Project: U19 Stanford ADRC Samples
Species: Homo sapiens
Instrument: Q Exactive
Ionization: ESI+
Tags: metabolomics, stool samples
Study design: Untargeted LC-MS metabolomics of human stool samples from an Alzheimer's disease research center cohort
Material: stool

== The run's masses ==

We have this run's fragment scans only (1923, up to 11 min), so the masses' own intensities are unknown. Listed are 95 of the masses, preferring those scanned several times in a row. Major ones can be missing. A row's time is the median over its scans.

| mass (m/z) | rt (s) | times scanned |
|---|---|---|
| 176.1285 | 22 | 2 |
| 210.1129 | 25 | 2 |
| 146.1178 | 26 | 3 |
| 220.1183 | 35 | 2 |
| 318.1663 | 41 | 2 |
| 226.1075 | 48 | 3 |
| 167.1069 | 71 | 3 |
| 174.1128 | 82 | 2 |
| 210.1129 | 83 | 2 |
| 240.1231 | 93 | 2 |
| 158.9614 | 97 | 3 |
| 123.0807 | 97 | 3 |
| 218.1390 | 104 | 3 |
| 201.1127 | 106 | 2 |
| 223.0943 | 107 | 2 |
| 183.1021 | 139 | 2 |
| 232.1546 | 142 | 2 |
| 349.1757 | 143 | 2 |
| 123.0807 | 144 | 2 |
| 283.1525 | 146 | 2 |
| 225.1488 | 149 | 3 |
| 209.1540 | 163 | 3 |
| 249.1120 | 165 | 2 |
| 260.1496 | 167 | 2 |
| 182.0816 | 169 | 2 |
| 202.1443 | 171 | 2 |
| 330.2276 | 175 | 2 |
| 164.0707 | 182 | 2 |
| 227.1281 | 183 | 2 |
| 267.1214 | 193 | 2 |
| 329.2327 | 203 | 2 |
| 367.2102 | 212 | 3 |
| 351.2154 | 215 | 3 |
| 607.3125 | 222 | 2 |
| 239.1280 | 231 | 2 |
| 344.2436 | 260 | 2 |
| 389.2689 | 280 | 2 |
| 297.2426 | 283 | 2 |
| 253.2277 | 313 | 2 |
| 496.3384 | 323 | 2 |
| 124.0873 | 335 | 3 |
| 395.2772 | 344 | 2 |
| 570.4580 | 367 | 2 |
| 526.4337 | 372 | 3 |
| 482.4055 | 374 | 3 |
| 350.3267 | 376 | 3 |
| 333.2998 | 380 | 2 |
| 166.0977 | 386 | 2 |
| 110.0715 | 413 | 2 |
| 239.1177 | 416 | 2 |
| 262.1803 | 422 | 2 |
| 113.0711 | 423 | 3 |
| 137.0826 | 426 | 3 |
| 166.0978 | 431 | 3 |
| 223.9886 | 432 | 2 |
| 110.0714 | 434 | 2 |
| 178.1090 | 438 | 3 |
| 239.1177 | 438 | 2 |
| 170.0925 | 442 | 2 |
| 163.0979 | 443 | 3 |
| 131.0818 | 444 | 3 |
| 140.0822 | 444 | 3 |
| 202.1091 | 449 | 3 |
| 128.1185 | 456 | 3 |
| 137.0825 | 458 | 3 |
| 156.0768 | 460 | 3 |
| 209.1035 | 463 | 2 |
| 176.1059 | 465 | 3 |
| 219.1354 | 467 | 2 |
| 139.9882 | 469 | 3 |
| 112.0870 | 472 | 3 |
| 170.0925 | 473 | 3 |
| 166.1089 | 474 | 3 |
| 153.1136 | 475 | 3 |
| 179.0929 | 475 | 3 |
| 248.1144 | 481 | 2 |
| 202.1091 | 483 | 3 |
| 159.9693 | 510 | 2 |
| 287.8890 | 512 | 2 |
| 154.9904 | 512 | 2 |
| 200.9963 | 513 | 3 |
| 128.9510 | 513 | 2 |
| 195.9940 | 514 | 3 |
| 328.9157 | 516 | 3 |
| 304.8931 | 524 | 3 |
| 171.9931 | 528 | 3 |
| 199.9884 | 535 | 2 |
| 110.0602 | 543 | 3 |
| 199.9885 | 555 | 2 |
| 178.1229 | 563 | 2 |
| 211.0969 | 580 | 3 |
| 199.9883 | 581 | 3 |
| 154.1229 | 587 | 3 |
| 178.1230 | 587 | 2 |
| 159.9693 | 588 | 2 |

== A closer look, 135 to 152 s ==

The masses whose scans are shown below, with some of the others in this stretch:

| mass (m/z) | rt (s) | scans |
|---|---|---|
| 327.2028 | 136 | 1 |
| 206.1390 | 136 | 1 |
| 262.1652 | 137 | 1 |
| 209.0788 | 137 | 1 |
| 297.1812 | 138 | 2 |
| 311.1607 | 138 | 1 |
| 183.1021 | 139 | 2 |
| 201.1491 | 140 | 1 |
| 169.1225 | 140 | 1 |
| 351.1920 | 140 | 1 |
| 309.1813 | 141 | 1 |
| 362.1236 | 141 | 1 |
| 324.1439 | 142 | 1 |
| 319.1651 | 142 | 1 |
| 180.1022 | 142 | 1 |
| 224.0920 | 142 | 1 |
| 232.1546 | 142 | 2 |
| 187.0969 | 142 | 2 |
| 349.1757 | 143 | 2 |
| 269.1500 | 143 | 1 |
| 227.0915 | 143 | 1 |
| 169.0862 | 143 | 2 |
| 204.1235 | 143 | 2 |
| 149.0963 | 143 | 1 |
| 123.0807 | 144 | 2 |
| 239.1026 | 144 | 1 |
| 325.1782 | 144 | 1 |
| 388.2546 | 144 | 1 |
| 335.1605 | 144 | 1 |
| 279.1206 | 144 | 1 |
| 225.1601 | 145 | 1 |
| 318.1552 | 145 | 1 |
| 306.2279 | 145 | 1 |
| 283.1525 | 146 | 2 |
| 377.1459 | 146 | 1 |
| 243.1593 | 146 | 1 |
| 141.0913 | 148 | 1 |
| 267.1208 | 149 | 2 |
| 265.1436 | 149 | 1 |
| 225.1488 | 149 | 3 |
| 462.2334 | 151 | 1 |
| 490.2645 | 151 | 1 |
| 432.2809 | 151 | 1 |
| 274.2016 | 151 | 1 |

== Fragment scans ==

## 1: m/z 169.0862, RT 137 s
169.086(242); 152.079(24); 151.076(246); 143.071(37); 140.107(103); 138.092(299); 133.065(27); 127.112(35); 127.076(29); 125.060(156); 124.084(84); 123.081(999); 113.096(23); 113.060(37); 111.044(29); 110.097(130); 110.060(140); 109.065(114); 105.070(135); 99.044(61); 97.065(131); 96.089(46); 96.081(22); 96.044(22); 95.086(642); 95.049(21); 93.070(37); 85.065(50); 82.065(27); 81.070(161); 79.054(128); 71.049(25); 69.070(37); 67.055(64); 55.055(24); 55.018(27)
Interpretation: The ion is C9H13O3+.
Peaks: 67.055 C5H7+; 79.054 C6H7+ loss of C3H6O3; 81.070 C6H9+ loss of C3H4O3; 85.065 C5H9O+ loss of C4H4O2; 95.086 C7H11+ loss of C2H2O3; 97.065 C6H9O+ loss of C3H4O2; 99.044 C5H7O2+ loss of C4H6O; 105.070 C8H9+ loss of CH2O2 + H2O; 109.065 C7H9O+ loss of C2H4O2; 123.081 C8H11O+ loss of CH2O2; 125.060 C7H9O2+ loss of C2H4O; 151.076 C9H11O2+ loss of H2O; 169.086 precursor

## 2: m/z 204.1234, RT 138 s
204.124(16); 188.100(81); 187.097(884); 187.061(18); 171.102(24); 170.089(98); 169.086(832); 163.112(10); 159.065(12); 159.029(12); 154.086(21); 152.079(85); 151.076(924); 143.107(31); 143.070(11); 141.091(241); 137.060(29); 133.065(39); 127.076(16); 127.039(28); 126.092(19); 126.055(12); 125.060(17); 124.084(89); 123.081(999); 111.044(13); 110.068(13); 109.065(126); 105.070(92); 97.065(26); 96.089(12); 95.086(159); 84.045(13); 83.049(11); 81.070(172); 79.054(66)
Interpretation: The ion is C9H18NO4+.
Peaks: 79.054 C6H7+; 81.070 C6H9+; 95.086 C7H11+; 105.070 C8H9+; 109.065 C7H9O+; 123.081 C8H11O+; 141.091 C8H13O2+ loss of CH5NO2; 151.076 C9H11O2+ loss of 2 H2O + NH3; 169.086 C9H13O3+ loss of H2O + NH3; 187.097 C9H15O4+ loss of NH3; 204.124 precursor

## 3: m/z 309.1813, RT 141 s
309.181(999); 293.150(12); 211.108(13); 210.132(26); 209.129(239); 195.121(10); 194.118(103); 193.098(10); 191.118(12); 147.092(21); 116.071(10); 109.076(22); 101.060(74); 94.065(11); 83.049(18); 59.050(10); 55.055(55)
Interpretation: Ion formula probably C16H25N2O4+.
Peaks: 55.055 C4H7+; 59.050 C3H7O+; 83.049 C5H7O+; 94.065 C6H8N+; 101.060 C5H9O2+; 109.076 C6H9N2+; 116.071 C5H10NO2+; 147.092 C9H11N2+; 191.118 C11H15N2O+; 193.098 C10H13N2O2+; 194.118 C11H16NO2+; 209.129 C11H17N2O2+; 211.108 C10H15N2O3+ loss of C6H10O; 293.150 C15H21N2O4+ loss of CH4; 309.181 precursor

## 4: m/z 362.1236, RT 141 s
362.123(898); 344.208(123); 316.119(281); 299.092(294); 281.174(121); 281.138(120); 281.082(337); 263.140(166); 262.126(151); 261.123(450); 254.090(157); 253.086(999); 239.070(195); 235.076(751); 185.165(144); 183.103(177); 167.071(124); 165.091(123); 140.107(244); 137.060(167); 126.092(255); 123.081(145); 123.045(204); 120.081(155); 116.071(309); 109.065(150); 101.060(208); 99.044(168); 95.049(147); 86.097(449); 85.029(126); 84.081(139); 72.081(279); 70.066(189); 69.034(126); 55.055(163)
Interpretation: Tentatively O=C(O)C(Cc1ccc(O)cc1)NC(Cc1ccc(O)c(O)c1)C(=O)O (C18H19NO7, [M+H]+).
Peaks: 55.055 C4H7+; 69.034 C4H5O+; 70.066 C4H8N+; 72.081 C4H10N+; 84.081 C5H10N+; 85.029 C4H5O2+; 86.097 C5H12N+; 95.049 C6H7O+; 99.044 C5H7O2+; 101.060 C5H9O2+; 109.065 C7H9O+; 116.071 C5H10NO2+; 120.081 C8H10N+; 123.045 C7H7O2+; 123.081 C8H11O+; 126.092 C7H12NO+; 137.060 C8H9O2+; 140.107 C8H14NO+; 165.091 C10H13O2+; 167.071 C9H11O3+; 183.103 C10H15O3+; 235.076 C16H11O2+; 239.070 C15H11O3+; 253.086 C16H13O3+; 281.082 C17H13O4+; 299.092 C17H15O5+ loss of CH5NO2; 316.119 C17H18NO5+ loss of CH2O2; 362.123 precursor
Candidates for C18H19NO7 [M+H]+, with the chance of each: O=C(O)C(Cc1ccc(O)cc1)NC(Cc1ccc(O)c(O)c1)C(=O)O: 52%; NC(=O)C(Cc1ccc(O)c(O)c1)C(Cc1ccc(O)c(O)c1)C(=O)O: 5%; something else: 43%

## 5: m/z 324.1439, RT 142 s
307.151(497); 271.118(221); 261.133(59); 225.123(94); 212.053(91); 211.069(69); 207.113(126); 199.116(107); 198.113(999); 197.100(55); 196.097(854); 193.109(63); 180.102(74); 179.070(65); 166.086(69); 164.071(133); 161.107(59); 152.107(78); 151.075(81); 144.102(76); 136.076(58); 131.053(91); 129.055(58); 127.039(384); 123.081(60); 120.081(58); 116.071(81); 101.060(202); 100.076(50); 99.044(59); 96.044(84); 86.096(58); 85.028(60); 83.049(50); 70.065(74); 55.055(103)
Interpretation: C16H22NO6+; most likely C16H21NO6 as [M+H]+. No structure assigned. This scan alone may not settle the call.
Peaks: 55.055 C4H7+; 70.065 C4H8N+; 83.049 C5H7O+; 85.028 C4H5O2+; 86.096 C5H12N+; 96.044 C5H6NO+; 99.044 C5H7O2+; 100.076 C5H10NO+; 101.060 C5H9O2+; 116.071 C5H10NO2+; 120.081 C8H10N+; 123.081 C8H11O+; 127.039 C6H7O3+; 129.055 C6H9O3+; 136.076 C8H10NO+; 144.102 C7H14NO2+; 151.075 C9H11O2+; 152.107 C9H14NO+; 164.071 C9H10NO2+; 166.086 C9H12NO2+; 179.070 C10H11O3+; 180.102 C10H14NO2+; 196.097 C10H14NO3+; 198.113 C10H16NO3+; 271.118 C13H19O6+ loss of C3H3N

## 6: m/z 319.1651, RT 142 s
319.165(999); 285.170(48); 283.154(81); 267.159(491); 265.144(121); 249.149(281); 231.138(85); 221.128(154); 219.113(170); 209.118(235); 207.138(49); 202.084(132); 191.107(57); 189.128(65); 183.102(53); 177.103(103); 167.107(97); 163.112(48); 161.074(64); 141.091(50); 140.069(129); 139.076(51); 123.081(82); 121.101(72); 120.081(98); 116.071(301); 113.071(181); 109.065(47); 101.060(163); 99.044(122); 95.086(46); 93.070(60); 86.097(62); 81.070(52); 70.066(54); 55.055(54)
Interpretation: Ion formula probably C17H23N2O4+. This scan alone may not settle the call.
Peaks: 55.055 C4H7+; 70.066 C4H8N+; 81.070 C6H9+; 86.097 C5H12N+; 93.070 C7H9+; 95.086 C7H11+; 99.044 C5H7O2+; 101.060 C5H9O2+; 109.065 C7H9O+; 113.071 C5H9N2O+; 116.071 C5H10NO2+; 120.081 C8H10N+; 121.101 C9H13+; 123.081 C8H11O+; 139.076 C8H11O2+; 141.091 C8H13O2+; 163.112 C11H15O+; 167.107 C10H15O2+; 177.103 C10H13N2O+; 183.102 C10H15O3+; 189.128 C13H17O+; 191.107 C12H15O2+; 207.138 C13H19O2+; 209.118 C12H17O3+; 219.113 C12H15N2O2+; 221.128 C12H17N2O2+ loss of C5H6O2; 231.138 C15H19O2+ loss of C2H4N2O2; 249.149 C15H21O3+ loss of C2H2N2O; 265.144 C15H21O4+ loss of C2H2N2; 319.165 precursor

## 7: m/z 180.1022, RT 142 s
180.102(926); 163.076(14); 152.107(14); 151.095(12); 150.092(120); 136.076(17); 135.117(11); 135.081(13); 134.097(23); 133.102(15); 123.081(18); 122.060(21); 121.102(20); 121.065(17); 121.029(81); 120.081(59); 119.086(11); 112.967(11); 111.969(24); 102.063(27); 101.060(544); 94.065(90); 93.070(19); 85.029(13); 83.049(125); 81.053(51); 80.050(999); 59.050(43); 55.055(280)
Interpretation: The ion is C10H14NO2+.
Peaks: 55.055 C4H7+; 59.050 C3H7O+; 80.050 C5H6N+; 83.049 C5H7O+ loss of C5H7NO; 94.065 C6H8N+ loss of C4H6O2; 101.060 C5H9O2+ loss of C5H5N; 120.081 C8H10N+ loss of C2H4O2; 121.029 C7H5O2+ loss of C3H9N; 150.092 C9H12NO+ loss of CH2O; 180.102 precursor

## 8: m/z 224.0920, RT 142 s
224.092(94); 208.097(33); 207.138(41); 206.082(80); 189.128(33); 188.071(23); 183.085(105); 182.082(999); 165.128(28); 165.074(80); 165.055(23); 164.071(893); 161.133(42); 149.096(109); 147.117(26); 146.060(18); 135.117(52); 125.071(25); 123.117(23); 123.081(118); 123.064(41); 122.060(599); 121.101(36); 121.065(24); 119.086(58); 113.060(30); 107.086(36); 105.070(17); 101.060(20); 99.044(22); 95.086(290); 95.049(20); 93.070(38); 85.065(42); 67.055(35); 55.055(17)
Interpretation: The ion is C11H14NO4+.
Peaks: 85.065 C5H9O+; 95.086 C7H11+; 119.086 C9H11+; 122.060 C7H8NO+; 123.081 C8H11O+; 149.096 C10H13O+ loss of CHNO3; 164.071 C9H10NO2+ loss of C2H4O2; 182.082 C9H12NO3+ loss of C2H2O; 206.082 C11H12NO3+ loss of H2O; 224.092 precursor

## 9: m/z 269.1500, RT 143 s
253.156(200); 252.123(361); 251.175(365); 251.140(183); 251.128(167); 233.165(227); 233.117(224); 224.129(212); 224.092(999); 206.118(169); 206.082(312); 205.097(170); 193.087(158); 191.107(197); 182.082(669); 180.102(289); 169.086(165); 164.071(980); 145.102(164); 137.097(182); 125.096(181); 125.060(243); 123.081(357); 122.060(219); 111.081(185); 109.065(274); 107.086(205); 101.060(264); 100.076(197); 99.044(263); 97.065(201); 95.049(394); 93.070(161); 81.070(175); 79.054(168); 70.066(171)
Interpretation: C13H21N2O4+; most likely C13H17NO4 as [M+NH4]+. No structure assigned.
Peaks: 70.066 C4H8N+; 79.054 C6H7+; 81.070 C6H9+; 93.070 C7H9+; 95.049 C6H7O+; 97.065 C6H9O+; 99.044 C5H7O2+; 100.076 C5H10NO+; 101.060 C5H9O2+; 107.086 C8H11+; 109.065 C7H9O+; 111.081 C7H11O+; 122.060 C7H8NO+; 123.081 C8H11O+; 125.060 C7H9O2+; 125.096 C8H13O+; 137.097 C9H13O+; 145.102 C11H13+; 164.071 C9H10NO2+; 169.086 C9H13O3+; 180.102 C10H14NO2+ loss of C3H7NO2; 182.082 C9H12NO3+ loss of C4H9NO; 191.107 C12H15O2+ loss of CH6N2O2; 193.087 C11H13O3+ loss of C2H8N2O; 205.097 C11H13N2O2+; 206.082 C11H12NO3+; 206.118 C12H16NO2+ loss of CH5NO2; 224.092 C11H14NO4+ loss of C2H7N; 224.129 C12H18NO3+ loss of CH3NO; 251.140 C13H19N2O3+ loss of H2O; 252.123 C13H18NO4+ loss of NH3

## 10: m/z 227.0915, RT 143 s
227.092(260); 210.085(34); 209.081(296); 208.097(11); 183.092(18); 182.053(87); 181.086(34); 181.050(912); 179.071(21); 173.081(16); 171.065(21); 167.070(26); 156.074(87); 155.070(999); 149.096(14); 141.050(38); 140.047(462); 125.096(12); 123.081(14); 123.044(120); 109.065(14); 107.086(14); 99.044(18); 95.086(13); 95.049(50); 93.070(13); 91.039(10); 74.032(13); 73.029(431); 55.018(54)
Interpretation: [M+H]+ of C11H14O5, probably COc1cc(C(=O)CCO)cc(OC)c1O. Class: Organooxygen compounds.
Peaks: 55.018 C3H3O+; 73.029 C3H5O2+; 95.049 C6H7O+; 123.044 C7H7O2+; 140.047 C7H8O3+•; 155.070 C8H11O3+ from *c1cc(OC)c(O)c(OC)c1; 181.050 C9H9O4+ loss of C2H6O; 209.081 C11H13O4+ loss of H2O; 227.092 precursor
Candidates for C11H14O5 [M+H]+, with the chance of each: COc1cc(C(=O)CCO)cc(OC)c1O: 73%; something else: 27%

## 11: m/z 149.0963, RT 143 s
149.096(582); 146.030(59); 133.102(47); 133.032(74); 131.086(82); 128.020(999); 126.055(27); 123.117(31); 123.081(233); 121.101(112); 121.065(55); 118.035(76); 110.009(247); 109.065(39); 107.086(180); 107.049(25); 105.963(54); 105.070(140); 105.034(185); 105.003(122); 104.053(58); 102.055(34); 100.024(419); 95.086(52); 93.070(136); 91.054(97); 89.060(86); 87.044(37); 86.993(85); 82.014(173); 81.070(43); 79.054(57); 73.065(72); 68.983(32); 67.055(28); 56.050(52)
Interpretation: Ion formula probably C10H13O+. Possibly formed in the source.

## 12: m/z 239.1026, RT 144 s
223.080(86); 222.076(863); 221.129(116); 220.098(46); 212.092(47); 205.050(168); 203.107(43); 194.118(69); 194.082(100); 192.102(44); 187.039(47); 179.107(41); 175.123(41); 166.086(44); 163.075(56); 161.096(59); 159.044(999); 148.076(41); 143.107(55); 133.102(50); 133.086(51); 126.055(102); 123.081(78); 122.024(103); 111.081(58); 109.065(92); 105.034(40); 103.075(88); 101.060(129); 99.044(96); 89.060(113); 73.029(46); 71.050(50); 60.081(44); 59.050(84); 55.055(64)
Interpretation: The ion is C11H15N2O4+.
Peaks: 55.055 C4H7+; 59.050 C3H7O+; 60.081 C3H10N+; 71.050 C4H7O+; 73.029 C3H5O2+; 89.060 C4H9O2+; 99.044 C5H7O2+; 101.060 C5H9O2+; 103.075 C5H11O2+; 105.034 C7H5O+; 109.065 C7H9O+; 111.081 C7H11O+; 122.024 C6H4NO2+; 123.081 C8H11O+; 126.055 C6H8NO2+; 133.102 C10H13+; 143.107 C8H15O2+ loss of C3N2O2; 148.076 C9H10NO+ loss of C2H5NO3; 159.044 C10H7O2+; 163.075 C10H11O2+ loss of CH4N2O2; 166.086 C9H12NO2+ loss of C2H3NO2; 194.082 C10H12NO3+ loss of CH3NO; 212.092 C10H14NO4+ loss of HCN; 222.076 C11H12NO4+ loss of NH3

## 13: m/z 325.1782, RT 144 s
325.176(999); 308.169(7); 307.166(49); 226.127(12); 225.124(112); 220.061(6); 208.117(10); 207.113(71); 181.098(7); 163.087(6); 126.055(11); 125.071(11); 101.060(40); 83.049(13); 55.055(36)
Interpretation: Small ions: 125.071 C6H9N2O+, 101.060 C5H9O2+, 83.049 C5H7O+, 55.055 C4H7+.

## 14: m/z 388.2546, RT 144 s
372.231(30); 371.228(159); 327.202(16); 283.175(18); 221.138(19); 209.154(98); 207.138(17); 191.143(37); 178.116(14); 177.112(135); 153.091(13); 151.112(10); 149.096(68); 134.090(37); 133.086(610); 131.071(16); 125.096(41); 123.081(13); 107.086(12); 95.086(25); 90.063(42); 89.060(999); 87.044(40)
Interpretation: [M+NH4]+ of C16H34O9, probably Octaethylene glycol, OCCOCCOCCOCCOCCOCCOCCOCCO.
Peaks: 89.060 C4H9O2+ from *CCOCCO; 125.096 C8H13O+; 133.086 C6H13O3+ from *CCOCCOCCO; 149.096 C10H13O+; 177.112 C8H17O4+ from *CCOCCOCCOCCO; 209.154 C13H21O2+; 371.228 C16H35O9+ loss of NH3
Candidates for C16H34O9 [M+NH4]+, with the chance of each: Octaethylene glycol, OCCOCCOCCOCCOCCOCCOCCOCCO: 88%; something else: 12%

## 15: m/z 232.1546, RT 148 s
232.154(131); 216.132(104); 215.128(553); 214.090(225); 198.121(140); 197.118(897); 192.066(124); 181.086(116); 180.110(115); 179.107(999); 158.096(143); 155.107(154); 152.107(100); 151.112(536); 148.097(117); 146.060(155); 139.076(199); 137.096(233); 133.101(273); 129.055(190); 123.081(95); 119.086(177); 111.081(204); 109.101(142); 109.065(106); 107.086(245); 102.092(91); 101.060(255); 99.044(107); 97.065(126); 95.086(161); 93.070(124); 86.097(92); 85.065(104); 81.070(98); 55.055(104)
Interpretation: The ion is C11H22NO4+.
Peaks: 55.055 C4H7+; 81.070 C6H9+; 85.065 C5H9O+; 93.070 C7H9+; 95.086 C7H11+; 97.065 C6H9O+; 99.044 C5H7O2+; 101.060 C5H9O2+; 107.086 C8H11+; 109.065 C7H9O+; 109.101 C8H13+; 111.081 C7H11O+; 119.086 C9H11+; 123.081 C8H11O+; 129.055 C6H9O3+; 133.101 C10H13+; 137.096 C9H13O+; 139.076 C8H11O2+; 151.112 C10H15O+; 152.107 C9H14NO+; 155.107 C9H15O2+ loss of C2H7NO2; 179.107 C11H15O2+ loss of 2 H2O + NH3; 197.118 C11H17O3+ loss of H2O + NH3; 215.128 C11H19O4+ loss of NH3; 232.154 precursor

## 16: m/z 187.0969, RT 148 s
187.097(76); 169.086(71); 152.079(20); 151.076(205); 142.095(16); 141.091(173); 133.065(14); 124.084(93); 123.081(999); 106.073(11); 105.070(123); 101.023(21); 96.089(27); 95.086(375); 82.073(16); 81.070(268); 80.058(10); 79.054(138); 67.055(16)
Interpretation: The ion is C9H15O4+.
Peaks: 79.054 C6H7+; 81.070 C6H9+; 95.086 C7H11+ loss of C2H4O4; 105.070 C8H9+; 123.081 C8H11O+ loss of CH2O2 + H2O; 141.091 C8H13O2+ loss of CH2O2; 151.076 C9H11O2+ loss of 2 H2O; 169.086 C9H13O3+ loss of H2O; 187.097 precursor

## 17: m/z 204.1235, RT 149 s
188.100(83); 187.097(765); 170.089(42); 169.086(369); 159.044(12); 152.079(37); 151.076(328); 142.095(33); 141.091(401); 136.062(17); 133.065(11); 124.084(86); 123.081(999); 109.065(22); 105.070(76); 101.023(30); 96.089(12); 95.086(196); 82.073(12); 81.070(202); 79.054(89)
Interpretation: The ion is C9H18NO4+.
Peaks: 79.054 C6H7+; 81.070 C6H9+; 95.086 C7H11+; 105.070 C8H9+; 123.081 C8H11O+; 141.091 C8H13O2+ loss of CH5NO2; 151.076 C9H11O2+ loss of 2 H2O + NH3; 169.086 C9H13O3+ loss of H2O + NH3; 187.097 C9H15O4+ loss of NH3

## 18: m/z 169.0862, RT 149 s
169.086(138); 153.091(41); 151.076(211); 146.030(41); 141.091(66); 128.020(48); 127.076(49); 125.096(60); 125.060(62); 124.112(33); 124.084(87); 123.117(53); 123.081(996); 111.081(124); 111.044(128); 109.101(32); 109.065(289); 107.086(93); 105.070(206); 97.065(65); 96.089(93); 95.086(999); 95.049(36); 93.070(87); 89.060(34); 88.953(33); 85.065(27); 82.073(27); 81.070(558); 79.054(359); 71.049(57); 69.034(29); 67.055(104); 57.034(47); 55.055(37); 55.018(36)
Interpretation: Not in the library, but it fragments like Terrein (CCCC1CC(=O)C(=O)C1=O) offset by +14.0157 = +CH2. So [M+H]+ of C9H12O3. Treat the relationship as a lead only.
Peaks: 55.018 C3H3O+; 55.055 C4H7+; 57.034 C3H5O+; 67.055 C5H7+; 69.034 C4H5O+; 71.049 C4H7O+ loss of C5H6O2; 79.054 C6H7+ loss of C3H6O3; 81.070 C6H9+ loss of C3H4O3; 85.065 C5H9O+ loss of C4H4O2; 93.070 C7H9+ loss of C2H4O3; 95.049 C6H7O+ loss of C3H6O2; 95.086 C7H11+ loss of C2H2O3; 97.065 C6H9O+ loss of C3H4O2; 105.070 C8H9+ loss of CH2O2 + H2O; 107.086 C8H11+ loss of CH2O3; 109.065 C7H9O+ loss of C2H4O2; 111.044 C6H7O2+ loss of C3H6O; 111.081 C7H11O+ loss of C2H2O2; 123.081 C8H11O+ loss of CH2O2; 125.060 C7H9O2+ loss of C2H4O; 127.076 C7H11O2+ loss of C2H2O; 141.091 C8H13O2+ loss of CO; 151.076 C9H11O2+ loss of H2O; 169.086 precursor

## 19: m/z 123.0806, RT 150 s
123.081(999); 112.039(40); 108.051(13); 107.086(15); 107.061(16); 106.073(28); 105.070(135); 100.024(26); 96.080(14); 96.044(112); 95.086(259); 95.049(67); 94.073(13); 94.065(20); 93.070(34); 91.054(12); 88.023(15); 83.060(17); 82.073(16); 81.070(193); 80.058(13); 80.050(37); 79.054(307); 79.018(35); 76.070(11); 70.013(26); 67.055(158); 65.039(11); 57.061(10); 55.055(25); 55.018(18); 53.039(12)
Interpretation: The ion is C8H11O+.
Peaks: 55.018 C3H3O+ loss of C5H8; 55.055 C4H7+ loss of C4H4O; 67.055 C5H7+ loss of C3H4O; 79.018 C5H3O+ loss of C3H8; 79.054 C6H7+ loss of C2H4O; 81.070 C6H9+ loss of C2H2O; 93.070 C7H9+ loss of CH2O; 95.049 C6H7O+ loss of C2H4; 95.086 C7H11+ loss of CO; 105.070 C8H9+ loss of H2O; 123.081 precursor

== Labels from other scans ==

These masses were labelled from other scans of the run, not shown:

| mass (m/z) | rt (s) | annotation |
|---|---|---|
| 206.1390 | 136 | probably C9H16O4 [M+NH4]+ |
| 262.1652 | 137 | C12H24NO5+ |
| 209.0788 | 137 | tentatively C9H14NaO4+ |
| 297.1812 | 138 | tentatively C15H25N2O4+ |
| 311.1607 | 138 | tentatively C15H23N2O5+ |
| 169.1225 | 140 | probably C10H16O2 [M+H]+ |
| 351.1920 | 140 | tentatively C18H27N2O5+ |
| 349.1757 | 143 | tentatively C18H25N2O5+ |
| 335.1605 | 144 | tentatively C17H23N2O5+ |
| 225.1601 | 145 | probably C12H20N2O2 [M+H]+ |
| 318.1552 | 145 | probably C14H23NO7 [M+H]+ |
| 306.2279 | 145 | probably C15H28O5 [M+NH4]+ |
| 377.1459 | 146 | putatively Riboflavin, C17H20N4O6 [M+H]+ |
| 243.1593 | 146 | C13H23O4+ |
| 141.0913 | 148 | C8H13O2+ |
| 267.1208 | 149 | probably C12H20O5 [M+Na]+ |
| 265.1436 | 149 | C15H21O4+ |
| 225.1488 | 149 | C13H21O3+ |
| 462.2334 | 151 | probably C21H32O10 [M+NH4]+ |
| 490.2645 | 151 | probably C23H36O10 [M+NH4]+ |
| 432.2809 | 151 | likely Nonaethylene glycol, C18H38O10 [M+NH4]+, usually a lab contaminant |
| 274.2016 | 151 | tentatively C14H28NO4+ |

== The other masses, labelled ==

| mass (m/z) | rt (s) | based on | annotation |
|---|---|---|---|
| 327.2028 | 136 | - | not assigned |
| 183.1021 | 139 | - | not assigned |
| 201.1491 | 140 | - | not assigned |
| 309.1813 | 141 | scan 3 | tentatively C16H25N2O4+ |
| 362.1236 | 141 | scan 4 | tentatively O=C(O)C(Cc1ccc(O)cc1)NC(Cc1ccc(O)c(O)c1)C(=O)O, C18H19NO7 [M+H]+ |
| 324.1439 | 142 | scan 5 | probably C16H21NO6 [M+H]+ |
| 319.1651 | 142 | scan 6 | tentatively C17H23N2O4+ |
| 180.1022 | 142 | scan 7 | C10H14NO2+ |
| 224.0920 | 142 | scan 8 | C11H14NO4+ |
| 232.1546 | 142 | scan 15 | C11H22NO4+ |
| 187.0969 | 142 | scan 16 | C9H15O4+ |
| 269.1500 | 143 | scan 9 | probably C13H17NO4 [M+NH4]+ |
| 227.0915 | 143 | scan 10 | likely COc1cc(C(=O)CCO)cc(OC)c1O, C11H14O5 [M+H]+ |
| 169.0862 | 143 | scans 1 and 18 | probably C9H12O3 [M+H]+ |
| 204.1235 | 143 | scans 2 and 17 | C9H18NO4+ |
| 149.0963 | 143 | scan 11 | tentatively C10H13O+ |
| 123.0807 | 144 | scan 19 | C8H11O+ |
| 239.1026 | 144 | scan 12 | C11H15N2O4+ |
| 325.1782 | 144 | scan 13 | not assigned |
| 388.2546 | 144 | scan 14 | likely Octaethylene glycol, C16H34O9 [M+NH4]+, usually a lab contaminant |
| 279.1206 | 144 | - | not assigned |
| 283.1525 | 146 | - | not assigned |